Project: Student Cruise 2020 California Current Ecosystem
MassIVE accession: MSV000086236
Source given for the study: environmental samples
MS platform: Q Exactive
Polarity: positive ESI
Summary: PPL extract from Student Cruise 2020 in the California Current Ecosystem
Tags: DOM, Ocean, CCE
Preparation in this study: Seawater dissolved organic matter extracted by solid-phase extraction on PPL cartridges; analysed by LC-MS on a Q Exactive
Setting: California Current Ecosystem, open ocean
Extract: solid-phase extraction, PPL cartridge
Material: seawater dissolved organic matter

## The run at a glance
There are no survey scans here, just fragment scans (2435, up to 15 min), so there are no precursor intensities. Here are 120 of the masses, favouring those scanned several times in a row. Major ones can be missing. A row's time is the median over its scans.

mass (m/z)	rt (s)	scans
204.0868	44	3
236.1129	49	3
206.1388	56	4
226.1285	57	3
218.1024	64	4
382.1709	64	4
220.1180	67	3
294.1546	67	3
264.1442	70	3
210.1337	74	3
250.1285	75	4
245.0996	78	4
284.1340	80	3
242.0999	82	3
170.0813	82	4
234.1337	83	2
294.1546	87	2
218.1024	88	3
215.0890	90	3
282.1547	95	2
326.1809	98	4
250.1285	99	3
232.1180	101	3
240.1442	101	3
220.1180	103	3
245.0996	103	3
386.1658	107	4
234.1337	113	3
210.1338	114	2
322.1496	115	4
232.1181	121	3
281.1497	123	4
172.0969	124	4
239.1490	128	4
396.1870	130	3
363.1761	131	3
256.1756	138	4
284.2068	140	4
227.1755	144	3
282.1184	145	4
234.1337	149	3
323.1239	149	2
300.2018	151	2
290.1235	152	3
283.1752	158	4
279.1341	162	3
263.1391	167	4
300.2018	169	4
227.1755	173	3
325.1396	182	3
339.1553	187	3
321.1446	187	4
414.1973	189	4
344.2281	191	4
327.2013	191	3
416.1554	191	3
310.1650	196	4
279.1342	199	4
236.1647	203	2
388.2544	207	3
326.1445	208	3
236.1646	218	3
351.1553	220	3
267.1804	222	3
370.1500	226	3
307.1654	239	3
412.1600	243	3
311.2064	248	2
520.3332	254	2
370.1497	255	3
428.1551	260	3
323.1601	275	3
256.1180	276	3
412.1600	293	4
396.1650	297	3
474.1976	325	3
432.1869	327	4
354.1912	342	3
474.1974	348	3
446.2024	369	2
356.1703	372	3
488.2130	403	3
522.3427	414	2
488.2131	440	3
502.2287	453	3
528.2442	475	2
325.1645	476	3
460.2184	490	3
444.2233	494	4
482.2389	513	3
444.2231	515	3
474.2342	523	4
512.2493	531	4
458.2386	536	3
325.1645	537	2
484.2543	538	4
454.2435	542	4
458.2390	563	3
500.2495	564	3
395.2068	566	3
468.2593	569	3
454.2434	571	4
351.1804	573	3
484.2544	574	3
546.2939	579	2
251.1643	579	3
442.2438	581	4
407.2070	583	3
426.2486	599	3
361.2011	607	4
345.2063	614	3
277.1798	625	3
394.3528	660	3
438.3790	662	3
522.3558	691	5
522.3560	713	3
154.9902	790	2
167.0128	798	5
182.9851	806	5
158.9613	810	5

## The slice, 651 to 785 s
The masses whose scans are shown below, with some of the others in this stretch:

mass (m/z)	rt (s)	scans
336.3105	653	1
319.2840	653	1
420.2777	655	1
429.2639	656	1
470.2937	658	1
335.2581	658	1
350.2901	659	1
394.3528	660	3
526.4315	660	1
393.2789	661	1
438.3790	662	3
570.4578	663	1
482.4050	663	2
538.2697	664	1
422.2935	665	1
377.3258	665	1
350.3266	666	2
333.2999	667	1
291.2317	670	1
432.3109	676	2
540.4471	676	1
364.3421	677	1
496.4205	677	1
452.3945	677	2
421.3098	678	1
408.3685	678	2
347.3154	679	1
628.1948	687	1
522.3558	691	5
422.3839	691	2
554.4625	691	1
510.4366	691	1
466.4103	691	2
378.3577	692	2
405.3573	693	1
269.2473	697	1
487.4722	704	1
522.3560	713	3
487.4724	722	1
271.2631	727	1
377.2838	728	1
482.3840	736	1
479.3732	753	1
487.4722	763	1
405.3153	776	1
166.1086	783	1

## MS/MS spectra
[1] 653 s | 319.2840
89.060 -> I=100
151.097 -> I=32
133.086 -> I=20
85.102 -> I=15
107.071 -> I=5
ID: C18H38O4, seen as [M+H]+. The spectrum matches Triethylene Glycol Monododecyl Ether, CCCCCCCCCCCCOCCOCCOCCO (MSI level 2). Chain isomers are possible.
Peak assignments:
- 85.102: C6H13+
- 107.071: C4H11O3+
- 151.097: C6H15O4+

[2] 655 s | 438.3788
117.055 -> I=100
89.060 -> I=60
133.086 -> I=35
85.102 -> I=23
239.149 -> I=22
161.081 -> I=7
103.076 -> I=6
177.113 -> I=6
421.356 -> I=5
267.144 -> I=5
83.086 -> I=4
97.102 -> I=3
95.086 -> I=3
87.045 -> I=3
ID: Likely formula C23H48O6 ([M+NH4]+, ion C23H52NO6+).
Peak assignments:
- 85.102: C6H13+
- 103.076: C5H11O2+
- 117.055: C5H9O3+
- 161.081: C7H13O4+
- 239.149: C10H23O6+

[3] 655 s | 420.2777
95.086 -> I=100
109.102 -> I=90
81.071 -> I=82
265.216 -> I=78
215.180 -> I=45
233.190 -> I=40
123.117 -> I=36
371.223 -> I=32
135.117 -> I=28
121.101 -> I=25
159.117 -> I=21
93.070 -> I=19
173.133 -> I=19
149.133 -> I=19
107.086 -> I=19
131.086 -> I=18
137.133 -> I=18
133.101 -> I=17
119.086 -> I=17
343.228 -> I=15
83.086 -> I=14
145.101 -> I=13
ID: Likely formula C21H38O5S ([M+NH4]+, ion C21H42NO5S+).
Peak assignments:
- 81.071: C6H9+
- 83.086: C6H11+
- 93.070: C7H9+
- 95.086: C7H11+
- 107.086: C8H11+
- 109.102: C8H13+
- 119.086: C9H11+
- 121.101: C9H13+
- 123.117: C9H15+
- 131.086: C10H11+
- 133.101: C10H13+
- 135.117: C10H15+
- 137.133: C10H17+
- 145.101: C11H13+
- 149.133: C11H17+
- 159.117: C12H15+
- 173.133: C13H17+
- 215.180: C16H23+
- 265.216: C17H29O2+

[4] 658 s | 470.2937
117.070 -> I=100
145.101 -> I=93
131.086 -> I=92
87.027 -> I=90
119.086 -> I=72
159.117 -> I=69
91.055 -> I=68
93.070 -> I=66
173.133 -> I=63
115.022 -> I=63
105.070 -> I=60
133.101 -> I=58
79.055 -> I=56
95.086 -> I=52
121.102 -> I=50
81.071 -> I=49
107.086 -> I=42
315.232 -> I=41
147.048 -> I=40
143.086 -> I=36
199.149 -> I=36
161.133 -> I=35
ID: Best ion formula, uncertain: C25H44NO5S+.
Peak assignments:
- 79.055: C6H7+
- 81.071: C6H9+
- 87.027: C4H7S+
- 91.055: C7H7+
- 93.070: C7H9+
- 95.086: C7H11+
- 105.070: C8H9+
- 107.086: C8H11+
- 115.022: C5H7OS+
- 117.070: C9H9+
- 119.086: C9H11+
- 121.102: C9H13+
- 131.086: C10H11+
- 133.101: C10H13+
- 143.086: C11H11+
- 145.101: C11H13+
- 147.048: C6H11O2S+
- 159.117: C12H15+
- 161.133: C12H17+
- 173.133: C13H17+
- 199.149: C15H19+
- 315.232: C21H31O2+

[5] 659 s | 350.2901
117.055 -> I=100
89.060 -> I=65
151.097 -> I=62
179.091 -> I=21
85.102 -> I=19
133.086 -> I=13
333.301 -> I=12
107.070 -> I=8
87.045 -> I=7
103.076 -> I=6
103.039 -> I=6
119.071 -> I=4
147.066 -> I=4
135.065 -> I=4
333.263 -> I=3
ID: Likely formula C18H36O5 ([M+NH4]+, ion C18H40NO5+). Likely class: Carboxylic acids and derivatives.
Ranked candidates for C18H36O5 [M+NH4]+:
- 0.08 CCCCCCCCCCCOCCOCCOCC(=O)OC (in silico)
- 0.04 CCCCCCCCCCCOCCOCCOCCOC=O (in silico)
- 0.88 other
Peak assignments:
- 85.102: C6H13+
- 87.045: C4H7O2+
- 103.039: C4H7O3+
- 103.076: C5H11O2+
- 107.070: C4H11O3+
- 117.055: C5H9O3+
- 151.097: C6H15O4+
- 179.091: C7H15O5+

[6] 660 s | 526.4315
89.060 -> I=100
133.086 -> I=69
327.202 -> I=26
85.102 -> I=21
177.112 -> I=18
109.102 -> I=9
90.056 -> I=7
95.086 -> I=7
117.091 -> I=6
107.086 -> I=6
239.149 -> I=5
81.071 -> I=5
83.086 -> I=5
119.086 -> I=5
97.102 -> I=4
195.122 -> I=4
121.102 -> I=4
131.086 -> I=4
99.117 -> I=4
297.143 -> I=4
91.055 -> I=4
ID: Likely formula C27H56O8 ([M+NH4]+, ion C27H60NO8+). Likely class: Organooxygen compounds.
Ranked candidates for C27H56O8 [M+NH4]+:
- 0.19 CCCCCCCCCCCCCOCCOCCOCCOCCOCCOCCOCCO
- 0.10 CCCCCCCCCCCC(C)OCCOCCOCCOCCOCCOCCOCCO (in silico)
- 0.71 other
Peak assignments:
- 81.071: C6H9+
- 83.086: C6H11+
- 85.102: C6H13+
- 95.086: C7H11+
- 97.102: C7H13+
- 99.117: C7H15+
- 107.086: C8H11+
- 109.102: C8H13+
- 117.091: C6H13O2+
- 119.086: C9H11+
- 121.102: C9H13+
- 131.086: C10H11+
- 239.149: C10H23O6+
- 327.202: C14H31O8+

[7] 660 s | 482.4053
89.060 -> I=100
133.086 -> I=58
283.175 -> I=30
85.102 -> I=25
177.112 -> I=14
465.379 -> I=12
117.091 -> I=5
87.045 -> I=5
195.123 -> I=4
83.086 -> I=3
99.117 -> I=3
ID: Likely formula C25H52O7 ([M+NH4]+, ion C25H56NO7+). Likely class: Organooxygen compounds.
Peak assignments:
- 85.102: C6H13+
- 87.045: C4H7O2+
- 117.091: C6H13O2+
- 195.123: C8H19O5+

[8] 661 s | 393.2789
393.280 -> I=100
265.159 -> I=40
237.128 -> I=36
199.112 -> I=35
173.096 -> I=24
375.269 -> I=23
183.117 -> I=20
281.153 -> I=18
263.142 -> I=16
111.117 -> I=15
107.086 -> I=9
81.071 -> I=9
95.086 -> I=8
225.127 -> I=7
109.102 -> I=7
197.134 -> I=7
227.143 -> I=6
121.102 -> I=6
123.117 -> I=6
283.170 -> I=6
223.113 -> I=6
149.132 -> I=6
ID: Composition C27H37O2+; not identified further.
Peak assignments:
- 81.071: C6H9+
- 95.086: C7H11+
- 107.086: C8H11+
- 109.102: C8H13+
- 111.117: C8H15+
- 121.102: C9H13+
- 123.117: C9H15+
- 149.132: C11H17+
- 173.096: C12H13O+
- 183.117: C14H15+
- 197.134: C15H17+
- 199.112: C14H15O+
- 223.113: C16H15O+
- 225.127: C16H17O+
- 237.128: C17H17O+
- 265.159: C19H21O+
- 283.170: C19H23O2+
- 375.269: C27H35O+ (loss of H2O)
- 393.280: C27H37O2+ (precursor)

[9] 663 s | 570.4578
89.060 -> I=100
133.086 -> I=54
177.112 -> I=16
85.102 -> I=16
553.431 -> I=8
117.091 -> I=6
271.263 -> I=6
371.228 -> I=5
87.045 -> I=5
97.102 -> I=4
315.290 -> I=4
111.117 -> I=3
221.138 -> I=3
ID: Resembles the [M+NH4]+ spectrum of Polidocanol (CCCCCCCCCCCCOCCOCCOCCOCCOCCOCCOCCOCCOCCO, m/z 600.4681); the precursor differs by -CH2O. Likely C29H60O9, observed as [M+NH4]+. Treat the relationship as a lead only.
Peak assignments:
- 85.102: C6H13+
- 87.045: C4H7O2+
- 89.060: C4H9O2+
- 97.102: C7H13+
- 111.117: C8H15+
- 117.091: C6H13O2+
- 133.086: C6H13O3+
- 177.112: C8H17O4+
- 221.138: C10H21O5+
- 371.228: C16H35O9+
- 553.431: C29H61O9+ (loss of NH3)

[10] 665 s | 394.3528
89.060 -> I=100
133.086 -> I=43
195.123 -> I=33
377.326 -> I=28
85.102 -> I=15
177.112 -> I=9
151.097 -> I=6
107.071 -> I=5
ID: Likely formula C21H44O5 ([M+NH4]+, ion C21H48NO5+). Likely class: Organooxygen compounds.
Ranked candidates for C21H44O5 [M+NH4]+:
- 0.13 2-[2-[2-(2-tridecoxyethoxy)ethoxy]ethoxy]ethanol, CCCCCCCCCCCCCOCCOCCOCCOCCO
- 0.06 2-[2-[2-(2-tridecan-7-yloxyethoxy)ethoxy]ethoxy]ethanol, CCCCCCC(CCCCCC)OCCOCCOCCOCCO
- 0.04 CCCCCCCCCCCC(C)OCCOCCOCCOCCO (in silico)
- 0.77 other
Peak assignments:
- 85.102: C6H13+
- 107.071: C4H11O3+
- 151.097: C6H15O4+
- 195.123: C8H19O5+
- 377.326: C21H45O5+ (loss of NH3)

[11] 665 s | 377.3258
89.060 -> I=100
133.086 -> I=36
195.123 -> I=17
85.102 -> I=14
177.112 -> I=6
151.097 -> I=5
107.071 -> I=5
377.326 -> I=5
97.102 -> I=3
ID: Composition C21H45O5+; not identified further. Likely class: Organooxygen compounds.
Peak assignments:
- 85.102: C6H13+
- 107.071: C4H11O3+
- 151.097: C6H15O4+
- 195.123: C8H19O5+
- 377.326: C21H45O5+ (precursor)

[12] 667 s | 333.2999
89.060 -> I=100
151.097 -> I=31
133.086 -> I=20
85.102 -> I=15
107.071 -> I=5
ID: Composition C19H41O4+; not identified further. Likely class: Organooxygen compounds.
Peak assignments:
- 85.102: C6H13+
- 107.071: C4H11O3+
- 151.097: C6H15O4+

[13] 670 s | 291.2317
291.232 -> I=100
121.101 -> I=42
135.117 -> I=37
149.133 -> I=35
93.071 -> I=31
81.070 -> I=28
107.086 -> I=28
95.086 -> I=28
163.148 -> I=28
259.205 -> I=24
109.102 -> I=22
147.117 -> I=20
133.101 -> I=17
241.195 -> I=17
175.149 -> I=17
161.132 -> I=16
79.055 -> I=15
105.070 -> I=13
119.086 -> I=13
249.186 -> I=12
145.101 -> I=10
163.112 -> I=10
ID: Composition C19H31O2+; not identified further. Likely class: Fatty Acyls.
Peak assignments:
- 79.055: C6H7+
- 81.070: C6H9+
- 93.071: C7H9+
- 95.086: C7H11+
- 105.070: C8H9+
- 107.086: C8H11+
- 109.102: C8H13+
- 119.086: C9H11+
- 121.101: C9H13+
- 133.101: C10H13+
- 135.117: C10H15+
- 145.101: C11H13+
- 147.117: C11H15+
- 149.133: C11H17+
- 161.132: C12H17+
- 163.112: C11H15O+
- 163.148: C12H19+
- 175.149: C13H19+
- 241.195: C18H25+
- 249.186: C16H25O2+ (loss of C3H6)
- 291.232: C19H31O2+ (precursor)

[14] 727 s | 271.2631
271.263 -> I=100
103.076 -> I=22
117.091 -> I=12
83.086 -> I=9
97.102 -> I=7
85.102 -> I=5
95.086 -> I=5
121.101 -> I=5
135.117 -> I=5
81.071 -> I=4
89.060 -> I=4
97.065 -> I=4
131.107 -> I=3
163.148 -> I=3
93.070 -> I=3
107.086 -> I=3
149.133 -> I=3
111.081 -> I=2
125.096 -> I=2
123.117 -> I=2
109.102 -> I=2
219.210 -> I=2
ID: Likely formula C17H34O2 ([M+H]+, ion C17H35O2+).
Peak assignments:
- 81.071: C6H9+
- 83.086: C6H11+
- 85.102: C6H13+
- 93.070: C7H9+
- 95.086: C7H11+
- 97.065: C6H9O+
- 97.102: C7H13+
- 103.076: C5H11O2+
- 107.086: C8H11+
- 109.102: C8H13+
- 111.081: C7H11O+
- 117.091: C6H13O2+
- 121.101: C9H13+
- 123.117: C9H15+
- 125.096: C8H13O+
- 131.107: C7H15O2+
- 135.117: C10H15+
- 149.133: C11H17+
- 271.263: C17H35O2+ (precursor)

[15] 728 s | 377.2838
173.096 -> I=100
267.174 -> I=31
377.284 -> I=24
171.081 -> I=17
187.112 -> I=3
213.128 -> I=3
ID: Composition C27H37O+; not identified further.
Peak assignments:
- 171.081: C12H11O+
- 173.096: C12H13O+
- 267.174: C19H23O+
- 377.284: C27H37O+ (precursor)

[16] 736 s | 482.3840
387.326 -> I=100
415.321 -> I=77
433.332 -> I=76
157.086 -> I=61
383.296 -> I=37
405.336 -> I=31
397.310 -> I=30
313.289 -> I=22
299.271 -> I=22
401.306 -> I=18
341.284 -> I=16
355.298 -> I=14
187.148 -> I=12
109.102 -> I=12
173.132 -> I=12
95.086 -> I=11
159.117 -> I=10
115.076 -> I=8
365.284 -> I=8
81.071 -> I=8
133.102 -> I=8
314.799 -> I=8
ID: Likely formula C28H48O5 ([M+NH4]+, ion C28H52NO5+).
Peak assignments:
- 81.071: C6H9+
- 95.086: C7H11+
- 109.102: C8H13+
- 115.076: C6H11O2+
- 133.102: C10H13+
- 157.086: C8H13O3+
- 159.117: C12H15+
- 173.132: C13H17+
- 187.148: C14H19+
- 383.296: C26H39O2+
- 401.306: C26H41O3+
- 415.321: C27H43O3+
- 433.332: C27H45O4+

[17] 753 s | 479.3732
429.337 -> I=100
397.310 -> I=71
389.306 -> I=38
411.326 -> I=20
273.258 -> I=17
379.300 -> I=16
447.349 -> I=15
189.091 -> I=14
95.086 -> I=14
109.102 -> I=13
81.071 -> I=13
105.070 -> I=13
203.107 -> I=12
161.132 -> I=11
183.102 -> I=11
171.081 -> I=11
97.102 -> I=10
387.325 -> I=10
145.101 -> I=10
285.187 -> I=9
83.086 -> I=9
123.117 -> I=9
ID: Likely formula C29H50O5 ([M+H]+, ion C29H51O5+).
Peak assignments:
- 81.071: C6H9+
- 83.086: C6H11+
- 95.086: C7H11+
- 97.102: C7H13+
- 105.070: C8H9+
- 109.102: C8H13+
- 123.117: C9H15+
- 145.101: C11H13+
- 161.132: C12H17+
- 171.081: C12H11O+
- 183.102: C10H15O3+
- 189.091: C12H13O2+
- 203.107: C13H15O2+
- 273.258: C20H33+
- 379.300: C27H39O+
- 389.306: C25H41O3+ (loss of C4H10O2)
- 397.310: C27H41O2+
- 429.337: C28H45O3+
- 447.349: C28H47O4+ (loss of CH4O)

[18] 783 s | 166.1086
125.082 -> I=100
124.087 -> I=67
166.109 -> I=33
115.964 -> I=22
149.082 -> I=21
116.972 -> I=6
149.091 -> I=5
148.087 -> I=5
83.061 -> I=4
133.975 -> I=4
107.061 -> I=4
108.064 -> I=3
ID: Composition C7H12N5+; not identified further.
Peak assignments:
- 83.061: C4H7N2+ (loss of C3H5N3)
- 124.087: C6H10N3+ (loss of CH2N2)
- 125.082: C5H9N4+ (loss of C2H3N)
- 149.082: C7H9N4+ (loss of NH3)
- 166.109: C7H12N5+ (precursor)

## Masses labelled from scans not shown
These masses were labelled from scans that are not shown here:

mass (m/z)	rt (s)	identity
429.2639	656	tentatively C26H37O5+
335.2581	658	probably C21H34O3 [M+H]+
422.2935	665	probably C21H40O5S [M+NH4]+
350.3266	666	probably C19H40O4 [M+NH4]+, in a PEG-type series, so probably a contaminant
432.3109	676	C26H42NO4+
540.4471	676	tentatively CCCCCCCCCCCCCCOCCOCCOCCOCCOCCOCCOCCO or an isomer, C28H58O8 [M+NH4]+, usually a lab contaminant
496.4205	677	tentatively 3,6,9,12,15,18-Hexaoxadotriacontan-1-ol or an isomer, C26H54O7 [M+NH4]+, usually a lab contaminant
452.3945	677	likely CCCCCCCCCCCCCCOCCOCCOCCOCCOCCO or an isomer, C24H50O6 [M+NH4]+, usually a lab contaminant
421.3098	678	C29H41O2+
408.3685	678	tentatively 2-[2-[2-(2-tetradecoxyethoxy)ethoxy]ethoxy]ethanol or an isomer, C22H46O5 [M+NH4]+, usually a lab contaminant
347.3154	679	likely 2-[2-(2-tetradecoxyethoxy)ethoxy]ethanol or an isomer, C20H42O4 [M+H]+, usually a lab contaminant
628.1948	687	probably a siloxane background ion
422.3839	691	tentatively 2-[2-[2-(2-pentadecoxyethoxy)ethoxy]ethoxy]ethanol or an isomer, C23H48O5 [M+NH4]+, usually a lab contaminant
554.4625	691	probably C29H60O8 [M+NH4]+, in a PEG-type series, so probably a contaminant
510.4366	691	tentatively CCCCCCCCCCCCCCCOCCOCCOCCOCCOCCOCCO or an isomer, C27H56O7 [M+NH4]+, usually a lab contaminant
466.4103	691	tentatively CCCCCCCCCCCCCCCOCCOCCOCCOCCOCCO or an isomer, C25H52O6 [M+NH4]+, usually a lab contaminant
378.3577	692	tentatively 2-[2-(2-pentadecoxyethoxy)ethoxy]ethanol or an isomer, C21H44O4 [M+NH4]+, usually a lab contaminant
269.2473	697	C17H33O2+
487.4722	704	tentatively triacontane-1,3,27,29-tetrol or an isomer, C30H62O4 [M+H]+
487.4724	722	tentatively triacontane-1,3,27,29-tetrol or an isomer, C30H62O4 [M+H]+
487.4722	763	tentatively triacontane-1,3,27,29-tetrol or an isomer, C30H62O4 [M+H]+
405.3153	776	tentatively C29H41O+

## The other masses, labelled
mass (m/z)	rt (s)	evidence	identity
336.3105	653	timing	probably [M+NH4]+ of the molecule that gives 319.2840 (putatively Triethylene Glycol Monododecyl Ether or an isomer), usually a lab contaminant
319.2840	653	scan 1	putatively Triethylene Glycol Monododecyl Ether or an isomer, C18H38O4 [M+H]+, usually a lab contaminant
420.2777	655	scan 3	probably C21H38O5S [M+NH4]+
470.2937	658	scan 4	tentatively C25H44NO5S+
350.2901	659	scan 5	probably C18H36O5 [M+NH4]+
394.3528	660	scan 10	probably C21H44O5 [M+NH4]+, in a PEG-type series, so probably a contaminant
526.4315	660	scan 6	probably C27H56O8 [M+NH4]+, in a PEG-type series, so probably a contaminant
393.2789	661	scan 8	C27H37O2+
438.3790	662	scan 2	probably C23H48O6 [M+NH4]+, in a PEG-type series, so probably a contaminant
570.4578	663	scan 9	probably C29H60O9 [M+NH4]+, in a PEG-type series, so probably a contaminant
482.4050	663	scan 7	probably C25H52O7 [M+NH4]+, in a PEG-type series, so probably a contaminant
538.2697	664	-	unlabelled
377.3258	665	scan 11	C21H45O5+
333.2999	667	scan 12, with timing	probably [M+H]+ of the molecule that gives 350.3266 (C19H40O4), in a PEG-type series, so probably a contaminant
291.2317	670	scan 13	C19H31O2+
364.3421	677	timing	probably [M+NH4]+ of the molecule that gives 347.3154 (likely 2-[2-(2-tetradecoxyethoxy)ethoxy]ethanol or an isomer), usually a lab contaminant
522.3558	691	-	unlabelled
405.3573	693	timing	probably [M+H]+ of the molecule that gives 422.3839 (C23H48O5), usually a lab contaminant
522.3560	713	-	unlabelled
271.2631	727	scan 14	probably C17H34O2 [M+H]+
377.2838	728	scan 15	C27H37O+
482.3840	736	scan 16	probably C28H48O5 [M+NH4]+
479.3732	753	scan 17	probably C29H50O5 [M+H]+
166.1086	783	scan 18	C7H12N5+

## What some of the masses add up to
- At 653 s, 2 masses probably come from one molecule, putatively Triethylene Glycol Monododecyl Ether or an isomer (C18H38O4), usually a lab contaminant: 319.2840 [M+H]+ and 336.3105 [M+NH4]+.
- At 666 s, 2 masses probably come from one molecule, C19H40O4, in a PEG-type series, so probably a contaminant: 350.3266 [M+NH4]+ and 333.2999 [M+H]+.
- At 679 s, 2 masses probably come from one molecule, likely 2-[2-(2-tetradecoxyethoxy)ethoxy]ethanol or an isomer (C20H42O4), usually a lab contaminant: 347.3154 [M+H]+ and 364.3421 [M+NH4]+.
- At 691 s, 2 masses probably come from one molecule, tentatively 2-[2-[2-(2-pentadecoxyethoxy)ethoxy]ethoxy]ethanol or an isomer (C23H48O5), usually a lab contaminant: 422.3839 [M+NH4]+ and 405.3573 [M+H]+.